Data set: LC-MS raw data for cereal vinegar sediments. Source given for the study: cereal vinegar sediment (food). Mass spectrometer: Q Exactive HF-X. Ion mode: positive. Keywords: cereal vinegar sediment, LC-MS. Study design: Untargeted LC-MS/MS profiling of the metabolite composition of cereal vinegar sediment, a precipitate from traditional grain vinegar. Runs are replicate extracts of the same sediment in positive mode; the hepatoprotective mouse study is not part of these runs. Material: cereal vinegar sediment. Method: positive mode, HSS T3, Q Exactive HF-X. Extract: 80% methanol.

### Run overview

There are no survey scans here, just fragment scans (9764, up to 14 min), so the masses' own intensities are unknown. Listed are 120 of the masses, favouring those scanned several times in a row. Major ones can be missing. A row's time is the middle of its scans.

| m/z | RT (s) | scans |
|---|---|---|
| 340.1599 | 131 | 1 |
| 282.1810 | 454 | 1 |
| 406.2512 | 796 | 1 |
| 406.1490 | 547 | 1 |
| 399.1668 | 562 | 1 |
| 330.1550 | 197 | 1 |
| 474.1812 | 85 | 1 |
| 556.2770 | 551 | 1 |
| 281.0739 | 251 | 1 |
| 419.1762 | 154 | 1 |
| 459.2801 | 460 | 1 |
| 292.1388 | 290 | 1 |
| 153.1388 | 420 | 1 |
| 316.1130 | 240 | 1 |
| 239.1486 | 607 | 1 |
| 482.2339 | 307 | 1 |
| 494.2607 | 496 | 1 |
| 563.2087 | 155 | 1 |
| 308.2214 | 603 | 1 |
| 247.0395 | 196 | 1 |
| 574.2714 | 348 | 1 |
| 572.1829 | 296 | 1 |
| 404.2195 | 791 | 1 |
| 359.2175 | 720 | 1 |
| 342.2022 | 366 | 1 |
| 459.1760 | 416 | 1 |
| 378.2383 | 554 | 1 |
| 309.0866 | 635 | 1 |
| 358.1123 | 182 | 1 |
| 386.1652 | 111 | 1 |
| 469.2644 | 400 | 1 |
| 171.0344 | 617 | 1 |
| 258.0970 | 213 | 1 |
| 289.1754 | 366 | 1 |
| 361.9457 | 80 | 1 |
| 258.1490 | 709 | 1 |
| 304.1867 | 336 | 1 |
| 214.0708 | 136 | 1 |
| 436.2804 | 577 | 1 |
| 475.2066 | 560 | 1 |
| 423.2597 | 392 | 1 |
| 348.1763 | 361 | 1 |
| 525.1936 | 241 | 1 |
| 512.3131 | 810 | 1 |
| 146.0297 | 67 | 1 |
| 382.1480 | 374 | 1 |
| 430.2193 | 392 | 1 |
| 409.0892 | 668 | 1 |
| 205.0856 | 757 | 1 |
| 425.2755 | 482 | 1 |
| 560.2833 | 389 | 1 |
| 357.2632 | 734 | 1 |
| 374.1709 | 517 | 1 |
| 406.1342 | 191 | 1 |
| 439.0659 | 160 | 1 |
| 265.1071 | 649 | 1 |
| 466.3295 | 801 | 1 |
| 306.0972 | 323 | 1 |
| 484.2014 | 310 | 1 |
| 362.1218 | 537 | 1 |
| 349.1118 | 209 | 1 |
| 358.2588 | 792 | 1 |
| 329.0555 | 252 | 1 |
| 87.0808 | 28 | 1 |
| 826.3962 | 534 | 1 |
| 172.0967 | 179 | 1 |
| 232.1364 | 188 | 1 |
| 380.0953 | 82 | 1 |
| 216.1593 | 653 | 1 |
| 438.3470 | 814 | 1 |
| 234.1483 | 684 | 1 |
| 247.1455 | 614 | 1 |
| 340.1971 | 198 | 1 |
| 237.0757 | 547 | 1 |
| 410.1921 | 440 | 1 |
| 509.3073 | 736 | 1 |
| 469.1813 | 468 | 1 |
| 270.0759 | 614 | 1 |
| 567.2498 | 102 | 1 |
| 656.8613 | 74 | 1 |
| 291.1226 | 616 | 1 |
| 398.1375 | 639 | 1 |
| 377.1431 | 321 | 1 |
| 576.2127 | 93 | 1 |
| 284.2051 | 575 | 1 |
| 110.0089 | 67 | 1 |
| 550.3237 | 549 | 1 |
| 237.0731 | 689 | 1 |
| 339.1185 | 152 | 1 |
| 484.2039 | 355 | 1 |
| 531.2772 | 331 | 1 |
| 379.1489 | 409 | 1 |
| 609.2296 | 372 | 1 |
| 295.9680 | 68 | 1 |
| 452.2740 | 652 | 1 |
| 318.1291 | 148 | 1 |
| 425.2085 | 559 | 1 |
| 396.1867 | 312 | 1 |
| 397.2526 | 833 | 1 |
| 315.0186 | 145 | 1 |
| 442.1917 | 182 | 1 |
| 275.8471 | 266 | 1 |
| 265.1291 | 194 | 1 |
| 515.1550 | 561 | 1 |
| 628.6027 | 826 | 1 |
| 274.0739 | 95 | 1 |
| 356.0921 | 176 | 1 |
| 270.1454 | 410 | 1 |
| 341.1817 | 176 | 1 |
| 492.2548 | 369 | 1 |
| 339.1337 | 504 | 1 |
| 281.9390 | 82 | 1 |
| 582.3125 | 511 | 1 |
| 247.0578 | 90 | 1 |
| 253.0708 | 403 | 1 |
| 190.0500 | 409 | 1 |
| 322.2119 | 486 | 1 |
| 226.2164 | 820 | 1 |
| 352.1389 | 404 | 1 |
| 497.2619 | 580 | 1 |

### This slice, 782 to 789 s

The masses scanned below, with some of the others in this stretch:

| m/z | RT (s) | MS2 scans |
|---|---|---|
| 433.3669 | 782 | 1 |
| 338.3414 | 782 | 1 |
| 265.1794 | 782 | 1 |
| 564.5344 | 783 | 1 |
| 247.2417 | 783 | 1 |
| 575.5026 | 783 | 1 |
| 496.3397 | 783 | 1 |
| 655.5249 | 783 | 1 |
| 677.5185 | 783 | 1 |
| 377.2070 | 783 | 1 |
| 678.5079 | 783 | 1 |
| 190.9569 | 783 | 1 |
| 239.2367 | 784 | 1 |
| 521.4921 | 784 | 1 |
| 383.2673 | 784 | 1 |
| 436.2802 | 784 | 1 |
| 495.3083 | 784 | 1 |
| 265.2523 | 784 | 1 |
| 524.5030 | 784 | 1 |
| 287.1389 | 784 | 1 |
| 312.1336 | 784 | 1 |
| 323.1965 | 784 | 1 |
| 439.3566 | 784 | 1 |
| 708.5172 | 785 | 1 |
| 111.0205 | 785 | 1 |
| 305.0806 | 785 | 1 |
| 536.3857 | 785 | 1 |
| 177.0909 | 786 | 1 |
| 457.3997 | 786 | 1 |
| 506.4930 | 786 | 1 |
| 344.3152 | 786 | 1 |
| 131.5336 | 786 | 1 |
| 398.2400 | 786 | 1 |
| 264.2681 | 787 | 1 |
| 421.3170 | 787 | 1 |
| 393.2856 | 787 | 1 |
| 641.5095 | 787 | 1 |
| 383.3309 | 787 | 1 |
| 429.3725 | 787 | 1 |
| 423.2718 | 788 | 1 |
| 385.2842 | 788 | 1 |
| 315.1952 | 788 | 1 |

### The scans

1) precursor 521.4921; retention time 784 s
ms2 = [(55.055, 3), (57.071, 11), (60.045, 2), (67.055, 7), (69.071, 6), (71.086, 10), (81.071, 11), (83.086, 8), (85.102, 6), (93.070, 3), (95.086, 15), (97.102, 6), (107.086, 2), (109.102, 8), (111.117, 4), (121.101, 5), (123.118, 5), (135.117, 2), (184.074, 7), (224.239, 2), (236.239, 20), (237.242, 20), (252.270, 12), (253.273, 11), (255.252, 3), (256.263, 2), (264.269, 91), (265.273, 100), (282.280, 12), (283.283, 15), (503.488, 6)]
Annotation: Small ions: 123.118 C9H15+, 109.102 C8H13+, 97.102 C7H13+, 95.086 C7H11+, 85.102 C6H13+, 83.086 C6H11+, 81.071 C6H9+, 71.086 C5H11+, 69.071 C5H9+, 67.055 C5H7+, 57.071 C4H9+. No confident formula. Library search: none.

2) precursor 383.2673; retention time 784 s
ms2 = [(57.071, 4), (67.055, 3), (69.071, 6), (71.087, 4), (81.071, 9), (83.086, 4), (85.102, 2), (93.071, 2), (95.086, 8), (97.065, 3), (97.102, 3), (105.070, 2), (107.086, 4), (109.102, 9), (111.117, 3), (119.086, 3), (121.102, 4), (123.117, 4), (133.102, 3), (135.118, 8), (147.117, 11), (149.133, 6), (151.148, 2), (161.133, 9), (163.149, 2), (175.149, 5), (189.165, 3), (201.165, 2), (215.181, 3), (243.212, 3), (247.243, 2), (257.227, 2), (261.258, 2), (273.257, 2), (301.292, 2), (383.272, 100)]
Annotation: Small ions: 163.149 C12H19+, 161.133 C12H17+, 149.133 C11H17+, 147.117 C11H15+, 135.118 C10H15+, 133.102 C10H13+, 123.117 C9H15+, 121.102 C9H13+, 119.086 C9H11+, 111.117 C8H15+, 109.102 C8H13+, 107.086 C8H11+, 105.070 C8H9+, 97.102 C7H13+, 97.065 C6H9O+, 95.086 C7H11+, 85.102 C6H13+, 83.086 C6H11+, 81.071 C6H9+, 69.071 C5H9+, 67.055 C5H7+, 57.071 C4H9+. No confident formula. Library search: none.

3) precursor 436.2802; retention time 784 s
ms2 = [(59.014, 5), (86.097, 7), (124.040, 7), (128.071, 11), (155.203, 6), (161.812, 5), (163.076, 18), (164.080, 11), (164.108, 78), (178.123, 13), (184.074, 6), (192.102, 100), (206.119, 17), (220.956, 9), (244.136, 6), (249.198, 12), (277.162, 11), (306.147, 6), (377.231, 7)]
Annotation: Best ion formula, uncertain: C26H39NNaO3+. Another ion of the same compound would help confirm this.
Fragment ions: m/z 86.097 C5H12N+; m/z 124.040 C6H6NO2+; m/z 128.071 C6H10NO2+; m/z 163.076 C10H11O2+; m/z 164.108 C10H14NO+; m/z 178.123 C11H16NO+; m/z 192.102 C11H14NO2+; m/z 206.119 C12H16NO2+; m/z 306.147 C18H21NNaO2+

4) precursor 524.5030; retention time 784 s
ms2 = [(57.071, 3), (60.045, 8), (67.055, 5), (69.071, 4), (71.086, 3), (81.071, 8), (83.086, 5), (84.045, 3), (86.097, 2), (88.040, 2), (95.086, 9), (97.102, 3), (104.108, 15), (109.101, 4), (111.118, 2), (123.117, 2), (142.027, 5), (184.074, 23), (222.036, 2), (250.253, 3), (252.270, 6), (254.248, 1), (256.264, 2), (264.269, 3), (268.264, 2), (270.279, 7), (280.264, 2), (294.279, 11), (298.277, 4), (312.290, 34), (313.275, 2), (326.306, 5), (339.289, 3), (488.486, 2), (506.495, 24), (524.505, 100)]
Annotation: Losses from the precursor: H2O to 506.495. Small ions: 123.117 C9H15+, 109.101 C8H13+, 104.108 C5H14NO+, 97.102 C7H13+, 95.086 C7H11+, 86.097 C5H12N+, 84.045 C4H6NO+, 83.086 C6H11+, 71.086 C5H11+, 69.071 C5H9+, 67.055 C5H7+, 60.045 C2H6NO+, 57.071 C4H9+. Possible markers: 104.108 (choline). No confident formula. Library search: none.

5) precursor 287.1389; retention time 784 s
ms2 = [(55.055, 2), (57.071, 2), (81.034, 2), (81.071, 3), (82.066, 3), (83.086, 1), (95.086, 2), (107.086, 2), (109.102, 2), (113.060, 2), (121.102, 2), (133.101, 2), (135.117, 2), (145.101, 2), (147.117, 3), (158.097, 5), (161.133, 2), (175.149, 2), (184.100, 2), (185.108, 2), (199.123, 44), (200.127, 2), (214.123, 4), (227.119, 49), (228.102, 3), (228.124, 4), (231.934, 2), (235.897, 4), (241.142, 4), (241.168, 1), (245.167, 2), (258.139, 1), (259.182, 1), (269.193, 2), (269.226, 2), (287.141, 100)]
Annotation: Ion C16H19N2O3+, likely [M+H]+ of C16H18N2O3; structure open.
Fragment ions: m/z 81.034 C5H5O+; m/z 81.071 C6H9+; m/z 82.066 C5H8N+; m/z 109.102 C8H13+; m/z 147.117 C11H15+; m/z 158.097 C11H12N+; m/z 161.133 C12H17+; m/z 185.108 C12H13N2+; m/z 199.123 C13H15N2+ loss of C3H4O3; m/z 214.123 C14H16NO+ loss of C2H3NO2; m/z 227.119 C14H15N2O+ loss of C2H4O2; m/z 287.141 precursor

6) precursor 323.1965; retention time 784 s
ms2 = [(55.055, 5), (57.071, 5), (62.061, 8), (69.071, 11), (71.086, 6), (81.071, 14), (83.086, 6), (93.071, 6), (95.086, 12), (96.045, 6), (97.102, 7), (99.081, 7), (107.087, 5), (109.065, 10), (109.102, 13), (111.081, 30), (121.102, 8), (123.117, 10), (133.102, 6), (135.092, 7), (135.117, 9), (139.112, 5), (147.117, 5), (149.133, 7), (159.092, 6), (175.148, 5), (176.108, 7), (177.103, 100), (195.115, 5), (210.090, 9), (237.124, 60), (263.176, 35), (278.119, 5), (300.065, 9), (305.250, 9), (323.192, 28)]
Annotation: Best ion formula, uncertain: C17H27N2O4+. Another ion of the same compound would help confirm this.
Fragment ions: m/z 55.055 C4H7+; m/z 57.071 C4H9+; m/z 62.061 C2H8NO+; m/z 69.071 C5H9+; m/z 71.086 C5H11+; m/z 81.071 C6H9+; m/z 83.086 C6H11+; m/z 93.071 C7H9+; m/z 95.086 C7H11+; m/z 96.045 C5H6NO+; m/z 97.102 C7H13+; m/z 99.081 C6H11O+; m/z 107.087 C8H11+; m/z 109.065 C7H9O+; m/z 109.102 C8H13+; m/z 111.081 C7H11O+; m/z 121.102 C9H13+; m/z 123.117 C9H15+; m/z 133.102 C10H13+; m/z 135.092 C8H11N2+; m/z 135.117 C10H15+; m/z 139.112 C9H15O+; m/z 147.117 C11H15+; m/z 149.133 C11H17+; m/z 159.092 C10H11N2+; m/z 175.148 C13H19+; m/z 176.108 C11H14NO+; m/z 177.103 C10H13N2O+; m/z 237.124 C12H17N2O3+ loss of C5H10O; m/z 263.176 C15H23N2O2+ loss of C2H4O2

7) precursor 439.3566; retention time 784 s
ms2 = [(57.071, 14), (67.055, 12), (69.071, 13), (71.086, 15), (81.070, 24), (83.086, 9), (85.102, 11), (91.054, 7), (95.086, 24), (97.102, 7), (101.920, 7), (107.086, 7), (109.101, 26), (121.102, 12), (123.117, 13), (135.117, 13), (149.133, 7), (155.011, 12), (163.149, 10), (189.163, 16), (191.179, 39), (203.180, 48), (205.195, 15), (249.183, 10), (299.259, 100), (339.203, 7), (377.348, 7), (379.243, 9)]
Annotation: The ion is C30H47O2+.
Fragment ions: m/z 57.071 C4H9+; m/z 67.055 C5H7+; m/z 69.071 C5H9+; m/z 71.086 C5H11+; m/z 81.070 C6H9+; m/z 83.086 C6H11+; m/z 85.102 C6H13+; m/z 91.054 C7H7+; m/z 95.086 C7H11+; m/z 97.102 C7H13+; m/z 107.086 C8H11+; m/z 109.101 C8H13+; m/z 121.102 C9H13+; m/z 123.117 C9H15+; m/z 135.117 C10H15+; m/z 149.133 C11H17+; m/z 163.149 C12H19+; m/z 191.179 C14H23+; m/z 203.180 C15H23+; m/z 205.195 C15H25+
Possible structures (probability): 4% Maprounic acid b805169k075, CC1CCC2(C)CCC3(C)C(=CCC4C5(C)CCC(O)C(C)(C)C5CCC43C)C2C1C(=O)O as [M+H-H2O]+; 4% CC1CCC2(C(=O)O)CCC3(C)C(=CCC4C5(C)CC=CC(C)(C)C5CCC43C)C2C1C as [M+H]+; 3% Oleanolic acid, CC1(C)CCC2(C(=O)O)CCC3(C)C(=CCC4C5(C)CCC(O)C(C)(C)C5CCC43C)C2C1 as [M+H-H2O]+; 89% none of these

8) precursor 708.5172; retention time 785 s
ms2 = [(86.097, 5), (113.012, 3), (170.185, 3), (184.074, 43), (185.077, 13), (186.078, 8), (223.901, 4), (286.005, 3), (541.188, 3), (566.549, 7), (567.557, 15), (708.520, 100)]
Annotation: Best ion formula, uncertain: C37H75NO9P+.
Fragment ions: m/z 86.097 C5H12N+; m/z 184.074 C5H15NO4P+; m/z 708.520 precursor
Possible structures for C37H75NO9P [M]+ (probability): 6% CCCCCCCCCCCCCCCC(=O)OCC(COP(=O)(O)OCC[N+](C)(C)C)OC(=O)CCCCCCCCCCCOC; 94% none of these

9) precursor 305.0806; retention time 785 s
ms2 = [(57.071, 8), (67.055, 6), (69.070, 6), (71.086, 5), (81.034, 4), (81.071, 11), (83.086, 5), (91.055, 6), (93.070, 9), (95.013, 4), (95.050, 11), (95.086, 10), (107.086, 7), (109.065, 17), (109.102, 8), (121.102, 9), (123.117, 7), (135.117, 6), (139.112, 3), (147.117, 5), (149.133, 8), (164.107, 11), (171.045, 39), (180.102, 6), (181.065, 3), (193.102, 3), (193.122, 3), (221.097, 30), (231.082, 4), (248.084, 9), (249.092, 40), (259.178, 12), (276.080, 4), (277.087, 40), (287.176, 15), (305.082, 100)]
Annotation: Best ion formula, uncertain: C19H13O4+.

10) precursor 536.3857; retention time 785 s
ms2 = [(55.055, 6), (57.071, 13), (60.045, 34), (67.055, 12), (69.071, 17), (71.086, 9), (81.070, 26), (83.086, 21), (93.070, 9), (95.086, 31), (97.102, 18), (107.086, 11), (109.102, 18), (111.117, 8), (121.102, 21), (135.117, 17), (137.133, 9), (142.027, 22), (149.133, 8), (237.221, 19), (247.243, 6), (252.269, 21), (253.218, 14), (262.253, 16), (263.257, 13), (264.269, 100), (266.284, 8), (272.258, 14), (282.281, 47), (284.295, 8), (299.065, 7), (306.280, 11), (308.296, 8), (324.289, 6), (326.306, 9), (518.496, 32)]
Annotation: Small ions: 149.133 C11H17+, 137.133 C10H17+, 121.102 C9H13+, 111.117 C8H15+, 109.102 C8H13+, 107.086 C8H11+, 97.102 C7H13+, 95.086 C7H11+, 93.070 C7H9+, 83.086 C6H11+, 81.070 C6H9+, 71.086 C5H11+, 69.071 C5H9+, 67.055 C5H7+, 60.045 C2H6NO+, 57.071 C4H9+, 55.055 C4H7+. No confident formula. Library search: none.

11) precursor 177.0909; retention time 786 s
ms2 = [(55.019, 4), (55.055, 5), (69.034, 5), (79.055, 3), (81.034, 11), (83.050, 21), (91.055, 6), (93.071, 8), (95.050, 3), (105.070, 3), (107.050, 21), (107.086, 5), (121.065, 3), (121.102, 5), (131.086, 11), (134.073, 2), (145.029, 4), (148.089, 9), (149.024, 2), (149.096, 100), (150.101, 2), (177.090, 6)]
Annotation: The ion is C11H13O2+.
Fragment ions: m/z 55.055 C4H7+; m/z 69.034 C4H5O+; m/z 81.034 C5H5O+ loss of C6H8O; m/z 83.050 C5H7O+ loss of C6H6O; m/z 91.055 C7H7+ loss of C4H6O2; m/z 93.071 C7H9+ loss of C4H4O2; m/z 107.050 C7H7O+ loss of C4H6O; m/z 107.086 C8H11+ loss of C3H2O2; m/z 121.102 C9H13+ loss of C2O2; m/z 131.086 C10H11+ loss of CH2O2; m/z 149.096 C10H13O+ loss of CO; m/z 177.090 precursor

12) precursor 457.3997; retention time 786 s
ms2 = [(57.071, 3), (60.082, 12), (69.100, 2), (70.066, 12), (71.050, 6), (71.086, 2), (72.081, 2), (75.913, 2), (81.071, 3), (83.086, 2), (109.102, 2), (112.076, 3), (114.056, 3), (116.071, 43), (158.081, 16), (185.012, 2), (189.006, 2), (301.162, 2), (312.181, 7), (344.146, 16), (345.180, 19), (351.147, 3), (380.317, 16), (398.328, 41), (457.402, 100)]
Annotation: Losses from the precursor: C3H9N to 398.328. Small ions: 116.071 C5H10NO2+, 114.056 C5H8NO2+, 112.076 C6H10NO+, 109.102 C8H13+, 83.086 C6H11+, 81.071 C6H9+, 71.050 C4H7O+, 70.066 C4H8N+, 60.082 C3H10N+, 57.071 C4H9+. Possible markers: 70.066 (proline immonium). No confident formula. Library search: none.

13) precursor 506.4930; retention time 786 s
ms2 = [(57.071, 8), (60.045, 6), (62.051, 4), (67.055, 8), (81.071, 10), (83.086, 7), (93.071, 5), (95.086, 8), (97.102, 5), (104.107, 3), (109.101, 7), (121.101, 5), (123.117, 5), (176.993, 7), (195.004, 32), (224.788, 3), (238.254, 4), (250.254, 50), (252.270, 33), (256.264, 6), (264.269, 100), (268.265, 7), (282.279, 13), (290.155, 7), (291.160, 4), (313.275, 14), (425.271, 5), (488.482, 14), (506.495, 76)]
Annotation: The ion is C33H64NO2+.
Fragment ions: m/z 57.071 C4H9+; m/z 60.045 C2H6NO+; m/z 67.055 C5H7+; m/z 81.071 C6H9+; m/z 83.086 C6H11+; m/z 93.071 C7H9+; m/z 95.086 C7H11+; m/z 97.102 C7H13+; m/z 109.101 C8H13+; m/z 121.101 C9H13+; m/z 123.117 C9H15+; m/z 238.254 C16H32N+; m/z 250.254 C17H32N+; m/z 252.270 C17H34N+; m/z 256.264 C16H34NO+; m/z 264.269 C18H34N+; m/z 268.265 C17H34NO+; m/z 506.495 precursor

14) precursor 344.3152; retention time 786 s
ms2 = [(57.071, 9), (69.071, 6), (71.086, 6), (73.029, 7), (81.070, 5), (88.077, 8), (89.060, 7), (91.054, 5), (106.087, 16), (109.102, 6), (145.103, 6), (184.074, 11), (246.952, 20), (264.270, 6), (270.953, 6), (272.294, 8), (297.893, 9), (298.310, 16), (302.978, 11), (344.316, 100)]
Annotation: Losses from the precursor: CH2O2 to 298.310. Small ions: 109.102 C8H13+, 106.087 C4H12NO2+, 91.054 C7H7+, 89.060 C4H9O2+, 88.077 C4H10NO+, 81.070 C6H9+, 73.029 C3H5O2+, 71.086 C5H11+, 69.071 C5H9+. Possible markers: 91.054 (benzyl or tropylium), 89.060 (polyethylene glycol unit). No confident formula. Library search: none.

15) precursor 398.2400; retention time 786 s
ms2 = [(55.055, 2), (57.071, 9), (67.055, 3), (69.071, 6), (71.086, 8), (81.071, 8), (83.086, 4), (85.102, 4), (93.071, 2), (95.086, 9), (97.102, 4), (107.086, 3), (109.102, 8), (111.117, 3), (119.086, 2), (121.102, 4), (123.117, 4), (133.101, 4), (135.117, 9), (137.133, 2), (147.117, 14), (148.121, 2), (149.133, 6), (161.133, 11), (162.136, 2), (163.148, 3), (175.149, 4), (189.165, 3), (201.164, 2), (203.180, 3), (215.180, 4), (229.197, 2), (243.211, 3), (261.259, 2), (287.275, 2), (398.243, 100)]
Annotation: Small ions: 161.133 C12H17+, 149.133 C11H17+, 147.117 C11H15+, 137.133 C10H17+, 135.117 C10H15+, 133.101 C10H13+, 123.117 C9H15+, 121.102 C9H13+, 119.086 C9H11+, 111.117 C8H15+, 109.102 C8H13+, 107.086 C8H11+, 97.102 C7H13+, 95.086 C7H11+, 93.071 C7H9+, 85.102 C6H13+, 83.086 C6H11+, 81.071 C6H9+, 71.086 C5H11+, 69.071 C5H9+, 67.055 C5H7+, 55.055 C4H7+. No confident formula. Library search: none.

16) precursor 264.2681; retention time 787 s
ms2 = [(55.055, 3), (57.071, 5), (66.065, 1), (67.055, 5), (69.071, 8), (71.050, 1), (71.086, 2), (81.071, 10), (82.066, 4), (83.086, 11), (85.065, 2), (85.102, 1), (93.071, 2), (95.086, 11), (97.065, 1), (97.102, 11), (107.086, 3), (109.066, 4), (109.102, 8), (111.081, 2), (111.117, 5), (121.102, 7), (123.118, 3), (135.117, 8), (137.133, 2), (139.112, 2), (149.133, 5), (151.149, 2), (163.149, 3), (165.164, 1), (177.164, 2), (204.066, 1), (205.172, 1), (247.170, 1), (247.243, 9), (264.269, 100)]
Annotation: The ion is C18H34N+.
Fragment ions: m/z 55.055 C4H7+; m/z 57.071 C4H9+; m/z 67.055 C5H7+; m/z 69.071 C5H9+; m/z 71.086 C5H11+; m/z 81.071 C6H9+; m/z 82.066 C5H8N+; m/z 83.086 C6H11+; m/z 85.102 C6H13+; m/z 93.071 C7H9+; m/z 95.086 C7H11+; m/z 97.102 C7H13+; m/z 107.086 C8H11+; m/z 109.102 C8H13+; m/z 111.117 C8H15+; m/z 121.102 C9H13+; m/z 123.118 C9H15+; m/z 135.117 C10H15+; m/z 137.133 C10H17+; m/z 149.133 C11H17+; m/z 151.149 C11H19+; m/z 163.149 C12H19+; m/z 165.164 C12H21+ loss of C6H13N; m/z 177.164 C13H21+ loss of C5H13N; m/z 247.243 C18H31+ loss of NH3; m/z 264.269 precursor

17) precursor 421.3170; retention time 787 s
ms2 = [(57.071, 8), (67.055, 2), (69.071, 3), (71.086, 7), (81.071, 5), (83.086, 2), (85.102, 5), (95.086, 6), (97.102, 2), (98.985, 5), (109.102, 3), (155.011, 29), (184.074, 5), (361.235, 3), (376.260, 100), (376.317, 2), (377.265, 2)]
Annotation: Losses from the precursor: C2H7N to 376.260. Small ions: 95.086 C7H11+, 85.102 C6H13+, 71.086 C5H11+, 57.071 C4H9+. Tentative formulas, best first: C23H41N4O3+ 0.32. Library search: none.

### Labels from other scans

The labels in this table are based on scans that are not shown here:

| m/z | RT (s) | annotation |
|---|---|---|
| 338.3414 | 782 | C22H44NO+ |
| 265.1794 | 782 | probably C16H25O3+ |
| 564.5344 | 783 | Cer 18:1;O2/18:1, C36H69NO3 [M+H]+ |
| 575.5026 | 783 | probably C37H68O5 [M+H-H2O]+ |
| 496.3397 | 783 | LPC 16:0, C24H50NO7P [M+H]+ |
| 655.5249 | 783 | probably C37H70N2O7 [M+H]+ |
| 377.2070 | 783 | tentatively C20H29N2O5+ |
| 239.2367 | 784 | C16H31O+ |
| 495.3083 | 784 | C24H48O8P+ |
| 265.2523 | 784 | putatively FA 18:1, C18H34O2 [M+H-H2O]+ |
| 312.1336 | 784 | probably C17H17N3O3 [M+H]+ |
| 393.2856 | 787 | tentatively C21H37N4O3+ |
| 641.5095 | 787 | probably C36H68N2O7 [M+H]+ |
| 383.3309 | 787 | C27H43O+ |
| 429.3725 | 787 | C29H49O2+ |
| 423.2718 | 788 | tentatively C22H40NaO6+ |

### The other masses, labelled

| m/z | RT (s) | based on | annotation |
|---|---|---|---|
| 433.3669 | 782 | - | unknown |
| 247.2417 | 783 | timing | probably [M+H-2H2O]+ of the molecule that gives 265.2523 (putatively FA 18:1) |
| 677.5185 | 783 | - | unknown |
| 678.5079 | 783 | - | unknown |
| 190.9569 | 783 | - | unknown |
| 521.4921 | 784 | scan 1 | unknown |
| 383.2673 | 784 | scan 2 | unknown |
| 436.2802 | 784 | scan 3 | tentatively C26H39NNaO3+ |
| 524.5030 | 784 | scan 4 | unknown |
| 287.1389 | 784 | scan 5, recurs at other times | probably C16H18N2O3 [M+H]+ (perhaps background, or a peak's tail) |
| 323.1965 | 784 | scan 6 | tentatively C17H27N2O4+ |
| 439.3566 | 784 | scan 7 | C30H47O2+ |
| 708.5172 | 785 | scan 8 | tentatively C37H75NO9P+ |
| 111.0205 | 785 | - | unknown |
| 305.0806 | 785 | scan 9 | tentatively C19H13O4+ |
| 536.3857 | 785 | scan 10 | unknown |
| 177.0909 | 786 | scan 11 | C11H13O2+ |
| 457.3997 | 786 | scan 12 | unknown |
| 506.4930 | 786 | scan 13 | C33H64NO2+ |
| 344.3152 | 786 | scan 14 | unknown |
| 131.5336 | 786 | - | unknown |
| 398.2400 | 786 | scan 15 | unknown |
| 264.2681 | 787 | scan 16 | C18H34N+ |
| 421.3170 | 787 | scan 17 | unknown |
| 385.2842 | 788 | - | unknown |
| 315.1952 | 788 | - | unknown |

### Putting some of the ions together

- At 784 s, 2 masses probably come from one molecule, putatively FA 18:1 (C18H34O2): 265.2523 [M+H-H2O]+ and 247.2417 [M+H-2H2O]+.